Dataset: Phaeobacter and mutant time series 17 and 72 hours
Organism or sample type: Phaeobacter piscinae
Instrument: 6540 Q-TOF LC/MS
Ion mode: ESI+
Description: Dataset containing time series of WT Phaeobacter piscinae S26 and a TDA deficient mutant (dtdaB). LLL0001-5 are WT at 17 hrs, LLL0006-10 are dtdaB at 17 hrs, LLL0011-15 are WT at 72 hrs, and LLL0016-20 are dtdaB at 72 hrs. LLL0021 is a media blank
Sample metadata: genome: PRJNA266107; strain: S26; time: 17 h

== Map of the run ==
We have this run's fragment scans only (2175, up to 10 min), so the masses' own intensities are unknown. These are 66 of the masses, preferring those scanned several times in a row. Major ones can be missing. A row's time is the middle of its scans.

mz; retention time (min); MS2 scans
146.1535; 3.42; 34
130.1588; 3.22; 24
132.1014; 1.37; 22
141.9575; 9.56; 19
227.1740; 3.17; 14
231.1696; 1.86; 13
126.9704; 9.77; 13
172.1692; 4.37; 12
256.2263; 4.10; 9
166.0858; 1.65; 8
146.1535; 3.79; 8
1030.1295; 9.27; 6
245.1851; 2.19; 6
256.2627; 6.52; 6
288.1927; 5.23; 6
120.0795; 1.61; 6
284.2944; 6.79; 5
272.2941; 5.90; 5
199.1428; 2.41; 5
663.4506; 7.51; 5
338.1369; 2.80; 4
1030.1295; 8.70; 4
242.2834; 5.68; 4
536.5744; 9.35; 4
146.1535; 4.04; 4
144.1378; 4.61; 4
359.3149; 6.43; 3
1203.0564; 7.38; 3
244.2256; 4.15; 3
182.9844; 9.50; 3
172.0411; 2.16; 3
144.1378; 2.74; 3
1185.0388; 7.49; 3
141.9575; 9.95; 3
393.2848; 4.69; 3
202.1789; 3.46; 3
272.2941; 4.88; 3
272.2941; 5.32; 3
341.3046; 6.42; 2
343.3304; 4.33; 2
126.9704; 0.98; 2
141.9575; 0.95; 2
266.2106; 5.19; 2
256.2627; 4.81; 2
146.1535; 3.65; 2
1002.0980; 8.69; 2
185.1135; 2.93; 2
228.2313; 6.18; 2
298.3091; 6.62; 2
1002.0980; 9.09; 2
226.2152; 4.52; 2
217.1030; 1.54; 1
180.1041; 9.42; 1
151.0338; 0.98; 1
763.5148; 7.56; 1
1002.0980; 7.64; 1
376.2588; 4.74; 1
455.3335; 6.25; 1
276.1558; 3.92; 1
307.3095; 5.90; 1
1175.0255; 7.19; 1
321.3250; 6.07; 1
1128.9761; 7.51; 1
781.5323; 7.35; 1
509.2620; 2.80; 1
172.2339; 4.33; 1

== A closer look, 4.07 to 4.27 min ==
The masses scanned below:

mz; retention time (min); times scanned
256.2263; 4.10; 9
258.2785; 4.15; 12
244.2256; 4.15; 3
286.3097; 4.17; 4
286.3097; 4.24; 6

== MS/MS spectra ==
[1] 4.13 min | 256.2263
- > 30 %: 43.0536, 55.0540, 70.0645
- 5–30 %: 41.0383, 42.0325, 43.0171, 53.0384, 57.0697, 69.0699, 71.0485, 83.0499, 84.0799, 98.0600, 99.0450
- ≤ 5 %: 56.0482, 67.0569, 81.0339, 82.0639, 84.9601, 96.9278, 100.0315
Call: Likely formula C15H29NO2 ([M+H]+, ion C15H30NO2+). Estimated probability 0.97.
Peaks:
  41.0383 C3H5+
  43.0171 C2H3O+
  43.0536 C3H7+
  53.0384 C4H5+
  55.0540 C4H7+
  57.0697 C4H9+
  69.0699 C5H9+
  70.0645 C4H8N+
  71.0485 C4H7O+
  83.0499 C5H7O+
  84.0799 C5H10N+
  98.0600 C5H8NO+
  99.0450 C5H7O2+

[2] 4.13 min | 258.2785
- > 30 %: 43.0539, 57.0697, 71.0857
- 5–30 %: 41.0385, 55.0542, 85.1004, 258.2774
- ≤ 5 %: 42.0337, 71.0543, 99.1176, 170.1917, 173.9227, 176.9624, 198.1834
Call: The ion is C16H36NO+. Estimated probability 0.99.
Peaks:
  41.0385 C3H5+
  43.0539 C3H7+
  55.0542 C4H7+
  57.0697 C4H9+
  71.0857 C5H11+
  85.1004 C6H13+
  258.2774 C16H36NO+ precursor

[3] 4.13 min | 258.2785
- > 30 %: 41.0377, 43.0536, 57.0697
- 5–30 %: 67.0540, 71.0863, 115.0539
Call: The ion is C16H36NO+. Estimated probability 0.96.
Peaks:
  41.0377 C3H5+
  43.0536 C3H7+
  57.0697 C4H9+
  67.0540 C5H7+
  71.0863 C5H11+

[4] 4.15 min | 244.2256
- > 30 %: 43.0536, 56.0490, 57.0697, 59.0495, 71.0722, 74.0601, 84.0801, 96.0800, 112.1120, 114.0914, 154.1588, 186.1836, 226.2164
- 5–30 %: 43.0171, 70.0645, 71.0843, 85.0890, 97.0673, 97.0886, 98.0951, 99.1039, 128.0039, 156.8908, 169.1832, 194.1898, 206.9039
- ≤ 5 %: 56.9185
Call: Likely formula C14H29NO2 ([M+H]+, ion C14H30NO2+). Estimated probability 0.88.
Peaks:
  43.0171 C2H3O+
  43.0536 C3H7+
  56.0490 C3H6N+
  57.0697 C4H9+
  59.0495 C3H7O+
  70.0645 C4H8N+
  71.0843 C5H11+
  74.0601 C3H8NO+
  84.0801 C5H10N+
  96.0800 C6H10N+
  112.1120 C7H14N+
  114.0914 C6H12NO+
  154.1588 C10H20N+
  194.1898 C13H24N+
  226.2164 C14H28NO+

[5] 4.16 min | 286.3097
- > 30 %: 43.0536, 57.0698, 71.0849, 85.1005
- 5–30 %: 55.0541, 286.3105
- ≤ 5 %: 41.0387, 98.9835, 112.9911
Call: The ion is C18H40NO+. Estimated probability 0.99.
Peaks:
  41.0387 C3H5+
  43.0536 C3H7+
  55.0541 C4H7+
  57.0698 C4H9+
  71.0849 C5H11+
  85.1005 C6H13+
  286.3105 C18H40NO+ precursor

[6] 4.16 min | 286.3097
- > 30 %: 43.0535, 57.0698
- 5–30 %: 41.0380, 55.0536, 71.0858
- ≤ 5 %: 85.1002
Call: The ion is C18H40NO+. Estimated probability 0.93.
Peaks:
  41.0380 C3H5+
  43.0535 C3H7+
  55.0536 C4H7+
  57.0698 C4H9+
  71.0858 C5H11+

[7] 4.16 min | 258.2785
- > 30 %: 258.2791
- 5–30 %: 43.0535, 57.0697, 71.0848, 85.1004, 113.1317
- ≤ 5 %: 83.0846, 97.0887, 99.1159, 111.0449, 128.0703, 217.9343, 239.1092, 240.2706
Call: The ion is C16H36NO+. Estimated probability 0.99.
Peaks:
  43.0535 C3H7+
  57.0697 C4H9+
  71.0848 C5H11+
  83.0846 C6H11+
  85.1004 C6H13+
  99.1159 C7H15+
  113.1317 C8H17+
  258.2791 C16H36NO+ precursor

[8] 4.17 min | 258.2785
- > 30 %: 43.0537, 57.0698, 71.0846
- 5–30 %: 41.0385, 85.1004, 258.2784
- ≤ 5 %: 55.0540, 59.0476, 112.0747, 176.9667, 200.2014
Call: The ion is C16H36NO+. Estimated probability 0.99.
Peaks:
  41.0385 C3H5+
  43.0537 C3H7+
  57.0698 C4H9+
  71.0846 C5H11+
  85.1004 C6H13+
  258.2784 C16H36NO+ precursor

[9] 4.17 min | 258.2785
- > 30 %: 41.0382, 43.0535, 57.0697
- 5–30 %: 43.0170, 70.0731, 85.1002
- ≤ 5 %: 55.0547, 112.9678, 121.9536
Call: The ion is C16H36NO+. Estimated probability 0.96.
Peaks:
  41.0382 C3H5+
  43.0170 C2H3O+
  43.0535 C3H7+
  55.0547 C4H7+
  57.0697 C4H9+
  85.1002 C6H13+

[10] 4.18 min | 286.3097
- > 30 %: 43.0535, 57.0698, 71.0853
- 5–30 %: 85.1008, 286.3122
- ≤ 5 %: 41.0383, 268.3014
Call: The ion is C18H40NO+. Estimated probability 1.00.
Peaks:
  41.0383 C3H5+
  43.0535 C3H7+
  57.0698 C4H9+
  71.0853 C5H11+
  85.1008 C6H13+
  286.3122 C18H40NO+ precursor

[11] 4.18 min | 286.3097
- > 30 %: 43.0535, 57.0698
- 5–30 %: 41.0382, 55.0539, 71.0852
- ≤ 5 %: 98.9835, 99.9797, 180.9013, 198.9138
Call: The ion is C18H40NO+. Estimated probability 0.93.
Peaks:
  41.0382 C3H5+
  43.0535 C3H7+
  55.0539 C4H7+
  57.0698 C4H9+
  71.0852 C5H11+

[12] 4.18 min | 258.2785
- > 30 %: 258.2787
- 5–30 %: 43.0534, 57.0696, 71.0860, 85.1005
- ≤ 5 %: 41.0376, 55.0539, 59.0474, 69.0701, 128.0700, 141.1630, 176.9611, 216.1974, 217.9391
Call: The ion is C16H36NO+. Estimated probability 1.00.
Peaks:
  41.0376 C3H5+
  43.0534 C3H7+
  55.0539 C4H7+
  57.0696 C4H9+
  69.0701 C5H9+
  71.0860 C5H11+
  85.1005 C6H13+
  141.1630 C10H21+
  258.2787 C16H36NO+ precursor

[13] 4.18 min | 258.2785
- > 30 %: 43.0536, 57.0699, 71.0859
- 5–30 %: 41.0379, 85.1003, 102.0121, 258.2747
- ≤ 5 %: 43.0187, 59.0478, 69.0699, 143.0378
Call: The ion is C16H36NO+. Estimated probability 0.99.
Peaks:
  41.0379 C3H5+
  43.0187 C2H3O+
  43.0536 C3H7+
  57.0699 C4H9+
  71.0859 C5H11+
  85.1003 C6H13+

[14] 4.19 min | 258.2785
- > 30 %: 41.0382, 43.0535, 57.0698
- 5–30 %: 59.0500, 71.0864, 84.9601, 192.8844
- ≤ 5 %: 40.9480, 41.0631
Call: The ion is C16H36NO+. Estimated probability 0.96.
Peaks:
  41.0382 C3H5+
  43.0535 C3H7+
  57.0698 C4H9+
  59.0500 C3H7O+
  71.0864 C5H11+

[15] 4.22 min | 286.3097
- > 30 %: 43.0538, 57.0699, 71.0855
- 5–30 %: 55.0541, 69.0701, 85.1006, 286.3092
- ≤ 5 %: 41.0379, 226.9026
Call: The ion is C18H40NO+. Estimated probability 0.99.
Peaks:
  41.0379 C3H5+
  43.0538 C3H7+
  55.0541 C4H7+
  57.0699 C4H9+
  69.0701 C5H9+
  71.0855 C5H11+
  85.1006 C6H13+
  286.3092 C18H40NO+ precursor

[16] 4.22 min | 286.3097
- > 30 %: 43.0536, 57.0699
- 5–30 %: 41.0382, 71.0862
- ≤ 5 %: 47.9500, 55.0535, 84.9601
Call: The ion is C18H40NO+. Estimated probability 0.93.
Peaks:
  41.0382 C3H5+
  43.0536 C3H7+
  57.0699 C4H9+
  71.0862 C5H11+

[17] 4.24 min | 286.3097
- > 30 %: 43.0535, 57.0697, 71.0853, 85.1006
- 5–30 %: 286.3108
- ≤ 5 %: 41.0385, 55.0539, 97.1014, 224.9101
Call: The ion is C18H40NO+. Estimated probability 1.00.
Peaks:
  41.0385 C3H5+
  43.0535 C3H7+
  57.0697 C4H9+
  71.0853 C5H11+
  85.1006 C6H13+
  286.3108 C18H40NO+ precursor

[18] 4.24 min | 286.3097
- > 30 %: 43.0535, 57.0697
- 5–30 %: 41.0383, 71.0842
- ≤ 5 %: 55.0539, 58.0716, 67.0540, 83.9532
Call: The ion is C18H40NO+. Estimated probability 0.93.
Peaks:
  41.0383 C3H5+
  43.0535 C3H7+
  57.0697 C4H9+

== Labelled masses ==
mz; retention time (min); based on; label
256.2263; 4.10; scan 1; probably C15H29NO2 [M+H]+
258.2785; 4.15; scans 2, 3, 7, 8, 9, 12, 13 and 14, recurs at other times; C16H36NO+ (perhaps background, or a peak's tail)
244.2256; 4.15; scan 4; probably C14H29NO2 [M+H]+
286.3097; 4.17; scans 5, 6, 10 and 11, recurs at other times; C18H40NO+ (perhaps background, or a peak's tail)
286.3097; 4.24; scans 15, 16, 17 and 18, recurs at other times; C18H40NO+ (perhaps background, or a peak's tail)